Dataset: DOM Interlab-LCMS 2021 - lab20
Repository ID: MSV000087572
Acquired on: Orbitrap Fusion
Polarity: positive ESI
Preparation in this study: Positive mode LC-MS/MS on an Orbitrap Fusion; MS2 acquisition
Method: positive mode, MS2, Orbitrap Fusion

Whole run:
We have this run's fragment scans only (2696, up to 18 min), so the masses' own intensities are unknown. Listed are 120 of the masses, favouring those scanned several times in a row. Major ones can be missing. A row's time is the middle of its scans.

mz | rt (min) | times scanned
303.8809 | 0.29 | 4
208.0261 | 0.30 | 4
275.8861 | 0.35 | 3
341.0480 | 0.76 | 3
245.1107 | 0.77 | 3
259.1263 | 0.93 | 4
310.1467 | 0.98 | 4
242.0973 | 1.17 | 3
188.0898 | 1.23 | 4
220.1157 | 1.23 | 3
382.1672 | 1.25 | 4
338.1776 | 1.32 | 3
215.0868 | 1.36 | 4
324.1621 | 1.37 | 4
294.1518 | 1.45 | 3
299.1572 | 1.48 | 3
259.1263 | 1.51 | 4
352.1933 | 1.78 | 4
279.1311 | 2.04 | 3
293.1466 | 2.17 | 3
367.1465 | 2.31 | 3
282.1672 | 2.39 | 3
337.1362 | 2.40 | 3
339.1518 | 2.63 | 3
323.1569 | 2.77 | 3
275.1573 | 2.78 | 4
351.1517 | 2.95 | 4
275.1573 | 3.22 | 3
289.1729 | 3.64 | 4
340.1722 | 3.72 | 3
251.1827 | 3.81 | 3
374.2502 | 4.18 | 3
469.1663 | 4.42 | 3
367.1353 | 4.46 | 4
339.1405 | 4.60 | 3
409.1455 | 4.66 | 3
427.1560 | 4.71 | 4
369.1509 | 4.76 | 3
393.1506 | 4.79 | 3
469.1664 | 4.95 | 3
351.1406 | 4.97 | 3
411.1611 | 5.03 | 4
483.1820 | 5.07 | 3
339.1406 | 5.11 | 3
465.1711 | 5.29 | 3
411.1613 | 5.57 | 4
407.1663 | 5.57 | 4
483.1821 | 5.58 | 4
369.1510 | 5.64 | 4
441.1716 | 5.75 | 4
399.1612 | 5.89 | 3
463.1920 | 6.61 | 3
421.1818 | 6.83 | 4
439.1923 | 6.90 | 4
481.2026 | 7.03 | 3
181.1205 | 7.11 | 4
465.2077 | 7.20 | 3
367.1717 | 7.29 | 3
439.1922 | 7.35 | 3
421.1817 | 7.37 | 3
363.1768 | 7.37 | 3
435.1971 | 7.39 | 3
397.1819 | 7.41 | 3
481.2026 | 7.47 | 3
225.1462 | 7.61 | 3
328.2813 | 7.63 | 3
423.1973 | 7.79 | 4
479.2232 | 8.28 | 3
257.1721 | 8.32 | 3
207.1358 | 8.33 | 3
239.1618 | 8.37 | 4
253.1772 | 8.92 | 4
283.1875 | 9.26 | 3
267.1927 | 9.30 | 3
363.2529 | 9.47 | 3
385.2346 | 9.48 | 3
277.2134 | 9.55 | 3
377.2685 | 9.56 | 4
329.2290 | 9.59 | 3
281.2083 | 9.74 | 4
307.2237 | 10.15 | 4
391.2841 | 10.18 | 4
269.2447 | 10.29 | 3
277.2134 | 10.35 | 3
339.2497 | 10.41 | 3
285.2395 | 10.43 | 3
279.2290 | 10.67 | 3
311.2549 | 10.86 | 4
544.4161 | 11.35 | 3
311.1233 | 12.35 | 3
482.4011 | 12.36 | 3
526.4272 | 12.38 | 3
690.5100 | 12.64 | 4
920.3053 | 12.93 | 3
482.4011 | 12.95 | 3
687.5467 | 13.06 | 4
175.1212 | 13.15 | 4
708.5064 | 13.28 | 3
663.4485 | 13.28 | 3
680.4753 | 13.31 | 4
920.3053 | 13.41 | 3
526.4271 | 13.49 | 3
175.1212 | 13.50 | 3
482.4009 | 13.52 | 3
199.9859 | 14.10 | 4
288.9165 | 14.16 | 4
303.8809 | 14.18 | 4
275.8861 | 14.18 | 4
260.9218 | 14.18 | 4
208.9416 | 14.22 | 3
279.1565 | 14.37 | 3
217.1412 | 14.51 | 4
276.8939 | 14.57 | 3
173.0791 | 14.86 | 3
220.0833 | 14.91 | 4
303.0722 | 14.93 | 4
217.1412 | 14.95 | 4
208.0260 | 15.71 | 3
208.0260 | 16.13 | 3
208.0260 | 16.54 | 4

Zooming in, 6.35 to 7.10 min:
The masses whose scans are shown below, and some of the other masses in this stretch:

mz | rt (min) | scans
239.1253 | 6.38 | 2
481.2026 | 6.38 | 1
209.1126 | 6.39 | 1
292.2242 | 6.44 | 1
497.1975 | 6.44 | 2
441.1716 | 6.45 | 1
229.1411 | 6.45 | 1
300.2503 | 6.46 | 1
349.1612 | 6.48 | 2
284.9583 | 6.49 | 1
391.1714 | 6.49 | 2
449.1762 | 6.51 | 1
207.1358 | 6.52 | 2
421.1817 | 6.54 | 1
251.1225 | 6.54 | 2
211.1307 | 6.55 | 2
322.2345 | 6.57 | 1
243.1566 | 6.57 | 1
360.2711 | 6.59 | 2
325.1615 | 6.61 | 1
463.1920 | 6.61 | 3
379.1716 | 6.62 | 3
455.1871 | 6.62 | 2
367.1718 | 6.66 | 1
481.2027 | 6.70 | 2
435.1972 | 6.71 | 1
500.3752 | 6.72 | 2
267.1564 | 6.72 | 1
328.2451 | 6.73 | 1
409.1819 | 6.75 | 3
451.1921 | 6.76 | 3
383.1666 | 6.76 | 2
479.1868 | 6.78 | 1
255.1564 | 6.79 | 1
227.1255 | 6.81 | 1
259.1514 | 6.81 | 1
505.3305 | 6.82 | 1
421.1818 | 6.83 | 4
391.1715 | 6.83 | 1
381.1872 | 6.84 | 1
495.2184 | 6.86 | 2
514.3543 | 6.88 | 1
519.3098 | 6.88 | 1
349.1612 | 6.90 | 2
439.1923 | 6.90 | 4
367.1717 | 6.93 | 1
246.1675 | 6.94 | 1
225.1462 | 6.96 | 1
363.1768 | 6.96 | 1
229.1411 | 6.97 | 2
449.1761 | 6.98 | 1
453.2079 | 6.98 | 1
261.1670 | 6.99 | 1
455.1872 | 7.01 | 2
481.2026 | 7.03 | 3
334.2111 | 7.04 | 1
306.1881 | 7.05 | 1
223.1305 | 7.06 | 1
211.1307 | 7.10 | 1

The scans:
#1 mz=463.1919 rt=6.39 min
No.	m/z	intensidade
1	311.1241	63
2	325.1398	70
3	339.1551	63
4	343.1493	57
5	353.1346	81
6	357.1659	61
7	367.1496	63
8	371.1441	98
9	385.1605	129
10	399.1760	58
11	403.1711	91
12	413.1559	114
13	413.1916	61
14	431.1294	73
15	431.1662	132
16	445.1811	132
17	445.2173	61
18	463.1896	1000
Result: Ion formula C24H31O9+; adduct and structure open. Estimated probability 0.98.
Annotated peaks: m/z 311.1241 C19H19O4+ | m/z 325.1398 C20H21O4+ | m/z 339.1551 C21H23O4+ | m/z 343.1493 C20H23O5+ | m/z 353.1346 C21H21O5+ | m/z 357.1659 C21H25O5+ | m/z 367.1496 C22H23O5+ | m/z 371.1441 C21H23O6+ | m/z 385.1605 C22H25O6+ | m/z 399.1760 C23H27O6+ | m/z 403.1711 C22H27O7+ | m/z 413.1559 C23H25O7+ | m/z 431.1662 C23H27O8+ | m/z 445.1811 C24H29O8+ | m/z 463.1896 C24H31O9+ (precursor)

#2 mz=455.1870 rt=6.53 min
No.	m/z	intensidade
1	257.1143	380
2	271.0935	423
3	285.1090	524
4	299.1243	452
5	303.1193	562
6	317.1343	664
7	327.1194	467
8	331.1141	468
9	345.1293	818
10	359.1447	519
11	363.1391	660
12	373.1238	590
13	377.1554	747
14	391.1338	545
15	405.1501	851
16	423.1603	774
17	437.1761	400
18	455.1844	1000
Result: C22H31O10+; most likely C22H30O10 as [M+H]+. No structure assigned. Estimated probability 0.80.
Annotated peaks: m/z 257.1143 C16H17O3+ | m/z 303.1193 C17H19O5+ | m/z 317.1343 C18H21O5+ | m/z 327.1194 C19H19O5+ | m/z 345.1293 C19H21O6+ | m/z 359.1447 C20H23O6+ | m/z 363.1391 C19H23O7+ | m/z 373.1238 C20H21O7+ | m/z 377.1554 C20H25O7+ | m/z 391.1338 C20H23O8+ | m/z 405.1501 C21H25O8+ | m/z 423.1603 C21H27O9+ | m/z 437.1761 C22H29O9+ | m/z 455.1844 C22H31O10+ (precursor)

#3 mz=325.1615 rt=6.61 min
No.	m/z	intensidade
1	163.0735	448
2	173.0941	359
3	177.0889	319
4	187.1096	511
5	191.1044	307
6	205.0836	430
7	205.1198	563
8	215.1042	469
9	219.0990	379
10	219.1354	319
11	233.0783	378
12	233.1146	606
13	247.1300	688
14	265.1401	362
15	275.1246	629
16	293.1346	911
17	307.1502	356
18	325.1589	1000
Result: C17H25O6+; most likely C17H24O6 as [M+H]+. No structure assigned. Estimated probability 0.73.
Annotated peaks: m/z 163.0735 C10H11O2+ | m/z 173.0941 C12H13O+ | m/z 177.0889 C11H13O2+ | m/z 187.1096 C13H15O+ | m/z 191.1044 C12H15O2+ | m/z 205.0836 C12H13O3+ | m/z 205.1198 C13H17O2+ | m/z 215.1042 C14H15O2+ | m/z 219.0990 C13H15O3+ | m/z 219.1354 C14H19O2+ | m/z 233.1146 C14H17O3+ | m/z 247.1300 C15H19O3+ | m/z 265.1401 C15H21O4+ | m/z 275.1246 C16H19O4+ | m/z 293.1346 C16H21O5+ | m/z 307.1502 C17H23O5+ | m/z 325.1589 C17H25O6+ (precursor)

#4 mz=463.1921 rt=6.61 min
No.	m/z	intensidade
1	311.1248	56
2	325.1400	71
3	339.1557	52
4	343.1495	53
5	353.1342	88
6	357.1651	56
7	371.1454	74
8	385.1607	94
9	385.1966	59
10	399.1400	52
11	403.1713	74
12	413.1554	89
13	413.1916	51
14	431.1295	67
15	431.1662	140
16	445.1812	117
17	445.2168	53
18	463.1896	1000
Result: Ion formula C24H31O9+; adduct and structure open. Estimated probability 0.98.
Annotated peaks: m/z 311.1248 C19H19O4+ | m/z 325.1400 C20H21O4+ | m/z 339.1557 C21H23O4+ | m/z 343.1495 C20H23O5+ | m/z 353.1342 C21H21O5+ | m/z 357.1651 C21H25O5+ | m/z 371.1454 C21H23O6+ | m/z 385.1607 C22H25O6+ | m/z 385.1966 C23H29O5+ | m/z 399.1400 C22H23O7+ | m/z 403.1713 C22H27O7+ | m/z 413.1554 C23H25O7+ | m/z 431.1662 C23H27O8+ | m/z 445.1812 C24H29O8+ | m/z 463.1896 C24H31O9+ (precursor)

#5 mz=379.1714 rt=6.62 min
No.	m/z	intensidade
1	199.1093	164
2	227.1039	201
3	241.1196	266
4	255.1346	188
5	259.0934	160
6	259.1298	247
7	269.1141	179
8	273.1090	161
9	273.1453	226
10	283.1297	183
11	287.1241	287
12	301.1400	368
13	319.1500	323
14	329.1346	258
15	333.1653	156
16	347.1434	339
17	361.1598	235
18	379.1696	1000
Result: Ion formula C20H27O7+; adduct and structure open. Estimated probability 1.00.
Annotated peaks: m/z 199.1093 C14H15O+ | m/z 227.1039 C15H15O2+ | m/z 241.1196 C16H17O2+ | m/z 255.1346 C17H19O2+ | m/z 259.0934 C15H15O4+ | m/z 259.1298 C16H19O3+ | m/z 269.1141 C17H17O3+ | m/z 273.1090 C16H17O4+ | m/z 273.1453 C17H21O3+ | m/z 283.1297 C18H19O3+ | m/z 287.1241 C17H19O4+ | m/z 301.1400 C18H21O4+ | m/z 319.1500 C18H23O5+ | m/z 329.1346 C19H21O5+ | m/z 333.1653 C19H25O5+ | m/z 361.1598 C20H25O6+ | m/z 379.1696 C20H27O7+ (precursor)

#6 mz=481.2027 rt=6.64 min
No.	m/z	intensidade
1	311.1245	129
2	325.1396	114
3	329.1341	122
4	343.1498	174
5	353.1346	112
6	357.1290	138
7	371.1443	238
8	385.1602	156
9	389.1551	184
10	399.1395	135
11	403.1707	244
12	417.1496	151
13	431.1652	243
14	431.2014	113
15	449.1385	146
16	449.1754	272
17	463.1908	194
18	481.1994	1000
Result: Ion formula C24H33O10+; adduct and structure open. This ion alone may not settle the call. Estimated probability 0.94.
Annotated peaks: m/z 329.1341 C19H21O5+ | m/z 343.1498 C20H23O5+ | m/z 353.1346 C21H21O5+ | m/z 371.1443 C21H23O6+ | m/z 385.1602 C22H25O6+ | m/z 389.1551 C21H25O7+ | m/z 399.1395 C22H23O7+ | m/z 403.1707 C22H27O7+ | m/z 417.1496 C22H25O8+ | m/z 431.1652 C23H27O8+ | m/z 449.1754 C23H29O9+ | m/z 463.1908 C24H31O9+ | m/z 481.1994 C24H33O10+ (precursor)

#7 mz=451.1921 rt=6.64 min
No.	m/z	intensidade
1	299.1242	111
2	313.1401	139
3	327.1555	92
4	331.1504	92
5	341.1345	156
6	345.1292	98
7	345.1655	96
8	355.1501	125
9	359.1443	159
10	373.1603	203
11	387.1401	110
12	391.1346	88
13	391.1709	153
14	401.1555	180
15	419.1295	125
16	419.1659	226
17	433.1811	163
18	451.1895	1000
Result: C23H31O9+; most likely C23H30O9 as [M+H]+. No structure assigned. Estimated probability 0.86.
Annotated peaks: m/z 299.1242 C18H19O4+ | m/z 313.1401 C19H21O4+ | m/z 327.1555 C20H23O4+ | m/z 331.1504 C19H23O5+ | m/z 341.1345 C20H21O5+ | m/z 345.1292 C19H21O6+ | m/z 345.1655 C20H25O5+ | m/z 355.1501 C21H23O5+ | m/z 359.1443 C20H23O6+ | m/z 373.1603 C21H25O6+ | m/z 387.1401 C21H23O7+ | m/z 391.1346 C20H23O8+ | m/z 391.1709 C21H27O7+ | m/z 401.1555 C22H25O7+ | m/z 419.1659 C22H27O8+ | m/z 433.1811 C23H29O8+ | m/z 451.1895 C23H31O9+ (precursor)

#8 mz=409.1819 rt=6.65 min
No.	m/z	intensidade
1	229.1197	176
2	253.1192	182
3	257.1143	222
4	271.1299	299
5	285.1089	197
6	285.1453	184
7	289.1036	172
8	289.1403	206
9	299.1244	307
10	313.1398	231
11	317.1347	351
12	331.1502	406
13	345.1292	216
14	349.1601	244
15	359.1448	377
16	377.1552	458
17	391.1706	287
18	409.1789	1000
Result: C21H29O8+; most likely C21H28O8 as [M+H]+. No structure assigned. Estimated probability 0.97.
Annotated peaks: m/z 229.1197 C15H17O2+ | m/z 257.1143 C16H17O3+ | m/z 271.1299 C17H19O3+ | m/z 285.1453 C18H21O3+ | m/z 289.1036 C16H17O5+ | m/z 289.1403 C17H21O4+ | m/z 299.1244 C18H19O4+ | m/z 313.1398 C19H21O4+ | m/z 317.1347 C18H21O5+ | m/z 331.1502 C19H23O5+ | m/z 345.1292 C19H21O6+ | m/z 349.1601 C19H25O6+ | m/z 359.1448 C20H23O6+ | m/z 377.1552 C20H25O7+ | m/z 391.1706 C21H27O7+ | m/z 409.1789 C21H29O8+ (precursor)

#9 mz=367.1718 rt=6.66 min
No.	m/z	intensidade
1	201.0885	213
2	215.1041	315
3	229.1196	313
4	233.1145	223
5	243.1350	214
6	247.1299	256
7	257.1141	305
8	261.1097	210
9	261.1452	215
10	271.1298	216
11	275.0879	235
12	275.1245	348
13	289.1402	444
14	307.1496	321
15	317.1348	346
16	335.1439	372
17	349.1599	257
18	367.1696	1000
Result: C19H27O7+; most likely C19H26O7 as [M+H]+. No structure assigned. Estimated probability 0.96.
Annotated peaks: m/z 201.0885 C13H13O2+ | m/z 215.1041 C14H15O2+ | m/z 229.1196 C15H17O2+ | m/z 233.1145 C14H17O3+ | m/z 243.1350 C16H19O2+ | m/z 247.1299 C15H19O3+ | m/z 257.1141 C16H17O3+ | m/z 261.1097 C15H17O4+ | m/z 261.1452 C16H21O3+ | m/z 271.1298 C17H19O3+ | m/z 275.1245 C16H19O4+ | m/z 289.1402 C17H21O4+ | m/z 307.1496 C17H23O5+ | m/z 317.1348 C18H21O5+ | m/z 335.1439 C18H23O6+ | m/z 349.1599 C19H25O6+ | m/z 367.1696 C19H27O7+ (precursor)

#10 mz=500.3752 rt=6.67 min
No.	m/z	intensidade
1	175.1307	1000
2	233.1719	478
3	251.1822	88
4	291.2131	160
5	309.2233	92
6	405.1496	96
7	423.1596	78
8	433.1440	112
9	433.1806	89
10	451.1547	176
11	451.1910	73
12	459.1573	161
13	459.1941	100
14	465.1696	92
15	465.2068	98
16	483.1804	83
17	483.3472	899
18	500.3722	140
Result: Likely PPG (8), CC(O)COC(C)COC(C)COC(C)COC(C)COC(C)COC(C)COC(C)CO or a close isomer (C24H50O9, [M+NH4]+). Estimated probability 0.70.
Ranked candidates for C24H50O9 [M+NH4]+: PPG (8), CC(O)COC(C)COC(C)COC(C)COC(C)COC(C)COC(C)COC(C)CO: 0.14 | OCCCOCCCOCCCOCCCOCCCOCCCOCCCOCCCO: 0.04 | other: 0.82
Annotated peaks: m/z 175.1307 C9H19O3+ | m/z 233.1719 C12H25O4+ | m/z 251.1822 C12H27O5+ | m/z 309.2233 C15H33O6+ | m/z 483.3472 C24H51O9+ | m/z 500.3722 C24H54NO9+ (precursor)

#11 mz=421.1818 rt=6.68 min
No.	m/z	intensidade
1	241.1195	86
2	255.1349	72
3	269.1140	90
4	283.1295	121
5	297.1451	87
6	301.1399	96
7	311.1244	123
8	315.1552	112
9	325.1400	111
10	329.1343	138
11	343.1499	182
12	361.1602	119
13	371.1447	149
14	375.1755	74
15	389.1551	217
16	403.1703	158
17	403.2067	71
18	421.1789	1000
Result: Ion formula C22H29O8+; adduct and structure open. Estimated probability 1.00.
Annotated peaks: m/z 241.1195 C16H17O2+ | m/z 255.1349 C17H19O2+ | m/z 269.1140 C17H17O3+ | m/z 283.1295 C18H19O3+ | m/z 297.1451 C19H21O3+ | m/z 301.1399 C18H21O4+ | m/z 311.1244 C19H19O4+ | m/z 315.1552 C19H23O4+ | m/z 325.1400 C20H21O4+ | m/z 329.1343 C19H21O5+ | m/z 343.1499 C20H23O5+ | m/z 361.1602 C20H25O6+ | m/z 371.1447 C21H23O6+ | m/z 375.1755 C21H27O6+ | m/z 389.1551 C21H25O7+ | m/z 403.1703 C22H27O7+ | m/z 421.1789 C22H29O8+ (precursor)

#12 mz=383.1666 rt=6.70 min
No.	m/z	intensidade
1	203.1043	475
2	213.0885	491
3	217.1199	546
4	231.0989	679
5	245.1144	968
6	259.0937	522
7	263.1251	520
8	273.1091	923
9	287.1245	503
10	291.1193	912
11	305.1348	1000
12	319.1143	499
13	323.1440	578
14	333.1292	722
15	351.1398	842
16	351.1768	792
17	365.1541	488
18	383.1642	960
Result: C19H27O8+; most likely C19H26O8 as [M+H]+. No structure assigned. Estimated probability 0.95.
Annotated peaks: m/z 203.1043 C13H15O2+ | m/z 217.1199 C14H17O2+ | m/z 231.0989 C14H15O3+ | m/z 245.1144 C15H17O3+ | m/z 263.1251 C15H19O4+ | m/z 273.1091 C16H17O4+ | m/z 287.1245 C17H19O4+ | m/z 291.1193 C16H19O5+ | m/z 305.1348 C17H21O5+ | m/z 319.1143 C17H19O6+ | m/z 333.1292 C18H21O6+ | m/z 351.1398 C18H23O7+ | m/z 365.1541 C19H25O7+ | m/z 383.1642 C19H27O8+ (precursor)

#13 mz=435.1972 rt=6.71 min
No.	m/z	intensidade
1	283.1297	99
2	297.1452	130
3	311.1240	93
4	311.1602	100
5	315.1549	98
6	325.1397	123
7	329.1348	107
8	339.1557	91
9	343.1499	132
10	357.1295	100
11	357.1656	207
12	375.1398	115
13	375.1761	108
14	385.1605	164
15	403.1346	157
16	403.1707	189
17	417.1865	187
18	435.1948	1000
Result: Ion formula C23H31O8+; adduct and structure open. Estimated probability 0.99.
Annotated peaks: m/z 283.1297 C18H19O3+ | m/z 297.1452 C19H21O3+ | m/z 311.1602 C20H23O3+ | m/z 315.1549 C19H23O4+ | m/z 325.1397 C20H21O4+ | m/z 329.1348 C19H21O5+ | m/z 339.1557 C21H23O4+ | m/z 343.1499 C20H23O5+ | m/z 357.1295 C20H21O6+ | m/z 357.1656 C21H25O5+ | m/z 375.1398 C20H23O7+ | m/z 375.1761 C21H27O6+ | m/z 385.1605 C22H25O6+ | m/z 403.1707 C22H27O7+ | m/z 417.1865 C23H29O7+ | m/z 435.1948 C23H31O8+ (precursor)

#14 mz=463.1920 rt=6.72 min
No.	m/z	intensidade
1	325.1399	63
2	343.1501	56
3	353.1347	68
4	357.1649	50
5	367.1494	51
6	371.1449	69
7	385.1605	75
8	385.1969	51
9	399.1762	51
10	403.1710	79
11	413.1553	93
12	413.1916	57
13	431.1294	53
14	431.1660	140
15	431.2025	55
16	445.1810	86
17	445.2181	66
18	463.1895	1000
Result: Ion formula C24H31O9+; adduct and structure open. Estimated probability 0.98.
Annotated peaks: m/z 325.1399 C20H21O4+ | m/z 343.1501 C20H23O5+ | m/z 353.1347 C21H21O5+ | m/z 357.1649 C21H25O5+ | m/z 367.1494 C22H23O5+ | m/z 371.1449 C21H23O6+ | m/z 385.1605 C22H25O6+ | m/z 385.1969 C23H29O5+ | m/z 399.1762 C23H27O6+ | m/z 403.1710 C22H27O7+ | m/z 413.1553 C23H25O7+ | m/z 431.1660 C23H27O8+ | m/z 445.1810 C24H29O8+ | m/z 463.1895 C24H31O9+ (precursor)

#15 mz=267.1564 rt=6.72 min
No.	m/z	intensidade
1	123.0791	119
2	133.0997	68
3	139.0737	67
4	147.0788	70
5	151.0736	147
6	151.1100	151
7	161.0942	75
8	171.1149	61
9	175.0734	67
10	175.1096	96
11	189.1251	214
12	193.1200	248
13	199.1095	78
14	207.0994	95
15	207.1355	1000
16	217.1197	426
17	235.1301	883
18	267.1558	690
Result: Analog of Methyl jasmonate (CCC=CCC1C(=O)CCC1CC(=O)OC); mass difference +42.0106, +C2H2O. So [M+H]+ of C15H22O4. The link is tentative.
Annotated peaks: m/z 123.0791 C8H11O+ | m/z 133.0997 C10H13+ | m/z 139.0737 C8H11O2+ | m/z 147.0788 C10H11O+ | m/z 151.0736 C9H11O2+ | m/z 151.1100 C10H15O+ | m/z 161.0942 C11H13O+ | m/z 175.1096 C12H15O+ | m/z 189.1251 C13H17O+ | m/z 193.1200 C12H17O2+ | m/z 207.0994 C12H15O3+ | m/z 207.1355 C13H19O2+ | m/z 217.1197 C14H17O2+ | m/z 235.1301 C14H19O3+ | m/z 267.1558 C15H23O4+ (precursor)

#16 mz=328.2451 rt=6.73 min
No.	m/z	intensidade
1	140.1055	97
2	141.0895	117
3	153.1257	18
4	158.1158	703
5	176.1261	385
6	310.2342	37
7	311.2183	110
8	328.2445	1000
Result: Ion formula C18H34NO4+; adduct and structure open. Estimated probability 1.00.
Annotated peaks: m/z 140.1055 C8H14NO+ | m/z 141.0895 C8H13O2+ | m/z 158.1158 C8H16NO2+ | m/z 176.1261 C8H18NO3+ | m/z 310.2342 C18H32NO3+ | m/z 311.2183 C18H31O4+ | m/z 328.2445 C18H34NO4+ (precursor)

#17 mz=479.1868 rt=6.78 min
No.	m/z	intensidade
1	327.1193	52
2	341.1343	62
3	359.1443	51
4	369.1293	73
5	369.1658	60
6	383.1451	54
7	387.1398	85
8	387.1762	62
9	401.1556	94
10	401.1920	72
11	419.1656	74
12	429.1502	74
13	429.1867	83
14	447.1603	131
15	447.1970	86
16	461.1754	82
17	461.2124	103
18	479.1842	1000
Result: C24H31O10+; most likely C24H30O10 as [M+H]+. No structure assigned. Estimated probability 0.71.
Annotated peaks: m/z 327.1193 C19H19O5+ | m/z 341.1343 C20H21O5+ | m/z 359.1443 C20H23O6+ | m/z 369.1293 C21H21O6+ | m/z 369.1658 C22H25O5+ | m/z 383.1451 C22H23O6+ | m/z 387.1398 C21H23O7+ | m/z 387.1762 C22H27O6+ | m/z 401.1556 C22H25O7+ | m/z 401.1920 C23H29O6+ | m/z 419.1656 C22H27O8+ | m/z 429.1502 C23H25O8+ | m/z 447.1603 C23H27O9+ | m/z 461.1754 C24H29O9+ | m/z 479.1842 C24H31O10+ (precursor)

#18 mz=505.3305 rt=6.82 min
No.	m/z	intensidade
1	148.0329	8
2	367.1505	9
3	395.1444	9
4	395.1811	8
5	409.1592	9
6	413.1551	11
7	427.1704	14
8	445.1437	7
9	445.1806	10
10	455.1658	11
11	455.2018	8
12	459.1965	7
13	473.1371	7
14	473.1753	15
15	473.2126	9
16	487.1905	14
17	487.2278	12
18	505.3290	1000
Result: Best ion formula, uncertain: C24H50NaO9+. This ion alone may not settle the call.

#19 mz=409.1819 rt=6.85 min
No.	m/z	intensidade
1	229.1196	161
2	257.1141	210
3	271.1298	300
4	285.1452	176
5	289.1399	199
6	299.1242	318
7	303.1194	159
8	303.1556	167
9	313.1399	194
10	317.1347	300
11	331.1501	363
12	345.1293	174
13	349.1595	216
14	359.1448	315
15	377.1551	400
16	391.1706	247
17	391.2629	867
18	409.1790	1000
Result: C21H29O8+; most likely C21H28O8 as [M+H]+. No structure assigned. Estimated probability 0.95.
Annotated peaks: m/z 229.1196 C15H17O2+ | m/z 257.1141 C16H17O3+ | m/z 271.1298 C17H19O3+ | m/z 285.1452 C18H21O3+ | m/z 289.1399 C17H21O4+ | m/z 299.1242 C18H19O4+ | m/z 303.1194 C17H19O5+ | m/z 303.1556 C18H23O4+ | m/z 313.1399 C19H21O4+ | m/z 317.1347 C18H21O5+ | m/z 331.1501 C19H23O5+ | m/z 345.1293 C19H21O6+ | m/z 349.1595 C19H25O6+ | m/z 359.1448 C20H23O6+ | m/z 377.1551 C20H25O7+ | m/z 391.1706 C21H27O7+ | m/z 409.1790 C21H29O8+ (precursor)

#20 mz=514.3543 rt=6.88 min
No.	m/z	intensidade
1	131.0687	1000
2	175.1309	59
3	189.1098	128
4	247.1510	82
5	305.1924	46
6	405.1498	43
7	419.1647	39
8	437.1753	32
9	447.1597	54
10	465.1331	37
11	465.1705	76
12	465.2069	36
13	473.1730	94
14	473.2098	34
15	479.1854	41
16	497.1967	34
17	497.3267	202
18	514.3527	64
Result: Losses from the precursor: NH3 to 497.3267. Low-mass fragments fit 131.0687 C6H11O3+. No formula scored well. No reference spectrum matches.

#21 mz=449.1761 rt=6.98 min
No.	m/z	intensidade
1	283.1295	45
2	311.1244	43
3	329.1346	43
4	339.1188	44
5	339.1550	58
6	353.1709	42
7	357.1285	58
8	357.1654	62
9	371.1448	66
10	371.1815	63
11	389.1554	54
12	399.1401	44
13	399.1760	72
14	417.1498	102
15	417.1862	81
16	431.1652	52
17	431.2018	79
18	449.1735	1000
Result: Ion formula C23H29O9+; adduct and structure open. Estimated probability 0.94.
Annotated peaks: m/z 283.1295 C18H19O3+ | m/z 311.1244 C19H19O4+ | m/z 329.1346 C19H21O5+ | m/z 339.1188 C20H19O5+ | m/z 339.1550 C21H23O4+ | m/z 353.1709 C22H25O4+ | m/z 357.1285 C20H21O6+ | m/z 357.1654 C21H25O5+ | m/z 371.1448 C21H23O6+ | m/z 371.1815 C22H27O5+ | m/z 389.1554 C21H25O7+ | m/z 399.1401 C22H23O7+ | m/z 417.1498 C22H25O8+ | m/z 431.1652 C23H27O8+ | m/z 449.1735 C23H29O9+ (precursor)

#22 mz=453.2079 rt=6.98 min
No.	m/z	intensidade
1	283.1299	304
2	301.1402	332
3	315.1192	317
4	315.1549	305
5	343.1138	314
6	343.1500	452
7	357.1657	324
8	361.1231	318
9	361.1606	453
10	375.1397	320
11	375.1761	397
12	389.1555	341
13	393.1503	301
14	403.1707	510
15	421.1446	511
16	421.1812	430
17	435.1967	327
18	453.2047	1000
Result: Best ion formula, uncertain: C23H33O9+. Estimated probability 0.72.
Annotated peaks: m/z 301.1402 C18H21O4+ | m/z 315.1549 C19H23O4+ | m/z 343.1500 C20H23O5+ | m/z 357.1657 C21H25O5+ | m/z 361.1606 C20H25O6+ | m/z 375.1397 C20H23O7+ | m/z 375.1761 C21H27O6+ | m/z 389.1555 C21H25O7+ | m/z 393.1503 C20H25O8+ | m/z 403.1707 C22H27O7+ | m/z 421.1812 C22H29O8+ | m/z 435.1967 C23H31O8+ | m/z 453.2047 C23H33O9+ (precursor)

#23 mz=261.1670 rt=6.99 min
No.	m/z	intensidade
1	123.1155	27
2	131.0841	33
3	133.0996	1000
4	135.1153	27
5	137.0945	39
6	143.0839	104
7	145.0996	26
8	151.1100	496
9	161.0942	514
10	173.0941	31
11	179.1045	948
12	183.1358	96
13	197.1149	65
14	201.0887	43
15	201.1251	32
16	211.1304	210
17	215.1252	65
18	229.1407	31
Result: C13H25O5+; most likely C13H24O5 as [M+H]+. No structure assigned. Estimated probability 0.98.
Annotated peaks: m/z 133.0996 C10H13+ | m/z 143.0839 C11H11+ | m/z 151.1100 C10H15O+ | m/z 161.0942 C11H13O+ | m/z 179.1045 C11H15O2+ | m/z 183.1358 C11H19O2+ | m/z 197.1149 C11H17O3+ | m/z 211.1304 C12H19O3+ | m/z 215.1252 C11H19O4+

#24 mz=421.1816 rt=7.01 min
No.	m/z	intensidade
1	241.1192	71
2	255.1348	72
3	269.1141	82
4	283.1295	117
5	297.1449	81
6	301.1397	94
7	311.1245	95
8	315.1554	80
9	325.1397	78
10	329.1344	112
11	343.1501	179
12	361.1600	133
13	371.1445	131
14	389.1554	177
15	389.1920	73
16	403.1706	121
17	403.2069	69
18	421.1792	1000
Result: Ion formula C22H29O8+; adduct and structure open. Estimated probability 1.00.
Annotated peaks: m/z 241.1192 C16H17O2+ | m/z 255.1348 C17H19O2+ | m/z 269.1141 C17H17O3+ | m/z 283.1295 C18H19O3+ | m/z 297.1449 C19H21O3+ | m/z 301.1397 C18H21O4+ | m/z 311.1245 C19H19O4+ | m/z 315.1554 C19H23O4+ | m/z 325.1397 C20H21O4+ | m/z 329.1344 C19H21O5+ | m/z 343.1501 C20H23O5+ | m/z 361.1600 C20H25O6+ | m/z 371.1445 C21H23O6+ | m/z 389.1554 C21H25O7+ | m/z 403.1706 C22H27O7+ | m/z 421.1792 C22H29O8+ (precursor)

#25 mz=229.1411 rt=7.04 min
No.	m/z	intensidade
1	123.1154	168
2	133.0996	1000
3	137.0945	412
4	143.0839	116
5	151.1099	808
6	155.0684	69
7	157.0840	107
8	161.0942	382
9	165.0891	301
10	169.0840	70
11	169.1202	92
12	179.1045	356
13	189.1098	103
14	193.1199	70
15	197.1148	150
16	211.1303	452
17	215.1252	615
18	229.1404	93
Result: Ion formula C12H21O4+; adduct and structure open. Estimated probability 1.00.
Annotated peaks: m/z 123.1154 C9H15+ | m/z 133.0996 C10H13+ | m/z 137.0945 C9H13O+ | m/z 143.0839 C11H11+ | m/z 151.1099 C10H15O+ | m/z 155.0684 C8H11O3+ | m/z 157.0840 C8H13O3+ | m/z 161.0942 C11H13O+ | m/z 165.0891 C10H13O2+ | m/z 169.0840 C9H13O3+ | m/z 169.1202 C10H17O2+ | m/z 179.1045 C11H15O2+ | m/z 189.1098 C9H17O4+ | m/z 193.1199 C12H17O2+ | m/z 197.1148 C11H17O3+ | m/z 211.1303 C12H19O3+ | m/z 215.1252 C11H19O4+ | m/z 229.1404 C12H21O4+ (precursor)

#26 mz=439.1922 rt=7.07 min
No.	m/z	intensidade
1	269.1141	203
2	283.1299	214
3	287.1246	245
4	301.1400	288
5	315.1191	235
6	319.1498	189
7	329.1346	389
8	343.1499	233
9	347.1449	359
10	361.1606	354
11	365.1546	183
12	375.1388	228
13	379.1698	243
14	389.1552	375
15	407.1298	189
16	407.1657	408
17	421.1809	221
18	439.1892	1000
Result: C22H31O9+; most likely C22H30O9 as [M+H]+. No structure assigned. Estimated probability 0.85.
Annotated peaks: m/z 287.1246 C17H19O4+ | m/z 301.1400 C18H21O4+ | m/z 319.1498 C18H23O5+ | m/z 329.1346 C19H21O5+ | m/z 343.1499 C20H23O5+ | m/z 347.1449 C19H23O6+ | m/z 361.1606 C20H25O6+ | m/z 365.1546 C19H25O7+ | m/z 375.1388 C20H23O7+ | m/z 379.1698 C20H27O7+ | m/z 389.1552 C21H25O7+ | m/z 407.1657 C21H27O8+ | m/z 421.1809 C22H29O8+ | m/z 439.1892 C22H31O9+ (precursor)

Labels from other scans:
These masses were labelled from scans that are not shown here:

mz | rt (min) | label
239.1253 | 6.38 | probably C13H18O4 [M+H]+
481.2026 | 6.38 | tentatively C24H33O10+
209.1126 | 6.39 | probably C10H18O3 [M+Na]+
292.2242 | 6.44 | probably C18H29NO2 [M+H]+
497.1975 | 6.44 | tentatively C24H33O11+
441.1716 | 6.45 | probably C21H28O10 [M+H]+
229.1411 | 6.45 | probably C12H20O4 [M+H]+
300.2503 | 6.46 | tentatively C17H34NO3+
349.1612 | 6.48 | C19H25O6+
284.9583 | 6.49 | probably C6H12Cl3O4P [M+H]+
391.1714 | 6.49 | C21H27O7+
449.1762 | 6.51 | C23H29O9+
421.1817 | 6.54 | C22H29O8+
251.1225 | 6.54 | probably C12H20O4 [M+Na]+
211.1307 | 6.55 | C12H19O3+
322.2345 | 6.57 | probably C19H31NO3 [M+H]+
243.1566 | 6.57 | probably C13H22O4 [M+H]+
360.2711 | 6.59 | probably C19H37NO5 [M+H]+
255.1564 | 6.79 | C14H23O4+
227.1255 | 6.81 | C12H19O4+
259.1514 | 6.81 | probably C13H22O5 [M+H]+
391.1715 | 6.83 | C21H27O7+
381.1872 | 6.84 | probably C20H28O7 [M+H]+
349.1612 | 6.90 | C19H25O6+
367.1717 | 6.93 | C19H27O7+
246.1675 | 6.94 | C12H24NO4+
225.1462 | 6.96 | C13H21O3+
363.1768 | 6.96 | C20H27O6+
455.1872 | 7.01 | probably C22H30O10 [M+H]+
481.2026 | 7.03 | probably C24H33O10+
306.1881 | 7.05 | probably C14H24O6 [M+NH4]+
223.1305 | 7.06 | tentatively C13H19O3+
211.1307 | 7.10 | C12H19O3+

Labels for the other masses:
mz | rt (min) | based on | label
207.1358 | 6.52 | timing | probably [M+H-2H2O]+ of the molecule that gives 243.1566 (C13H22O4)
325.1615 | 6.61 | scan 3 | probably C17H24O6 [M+H]+
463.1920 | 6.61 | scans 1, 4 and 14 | C24H31O9+
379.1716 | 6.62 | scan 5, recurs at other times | C20H27O7+ (perhaps background, or a peak's tail)
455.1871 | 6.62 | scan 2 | probably C22H30O10 [M+H]+
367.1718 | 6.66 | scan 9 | probably C19H26O7 [M+H]+
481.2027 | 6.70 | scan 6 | probably C24H33O10+
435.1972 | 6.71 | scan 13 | C23H31O8+
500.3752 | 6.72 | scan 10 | likely PPG (8) or an isomer, C24H50O9 [M+NH4]+, usually a lab contaminant
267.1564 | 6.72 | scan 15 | probably C15H22O4 [M+H]+
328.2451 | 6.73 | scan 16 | C18H34NO4+
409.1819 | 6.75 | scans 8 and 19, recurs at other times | probably C21H28O8 [M+H]+ (perhaps background, or a peak's tail)
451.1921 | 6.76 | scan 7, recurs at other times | probably C23H30O9 [M+H]+ (perhaps background, or a peak's tail)
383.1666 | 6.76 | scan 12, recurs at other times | probably C19H26O8 [M+H]+ (perhaps background, or a peak's tail)
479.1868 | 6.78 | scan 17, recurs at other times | probably C24H30O10 [M+H]+ (perhaps background, or a peak's tail)
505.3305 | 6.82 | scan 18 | tentatively C24H50NaO9+
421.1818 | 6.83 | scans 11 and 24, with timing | probably [M+H-H2O]+ of the molecule that gives 439.1923 (C22H30O9)
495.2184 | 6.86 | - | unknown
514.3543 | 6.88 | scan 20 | unknown
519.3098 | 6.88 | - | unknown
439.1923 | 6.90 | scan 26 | probably C22H30O9 [M+H]+
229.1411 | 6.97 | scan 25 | C12H21O4+
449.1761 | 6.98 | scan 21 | C23H29O9+
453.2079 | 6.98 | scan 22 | tentatively C23H33O9+
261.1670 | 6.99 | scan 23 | probably C13H24O5 [M+H]+
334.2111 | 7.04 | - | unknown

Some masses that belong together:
- At 6.57 min, 2 masses probably come from one molecule, C13H22O4: 243.1566 [M+H]+ and 207.1358 [M+H-2H2O]+.
- At 6.90 min, 2 masses probably come from one molecule, C22H30O9: 439.1923 [M+H]+ and 421.1818 [M+H-H2O]+.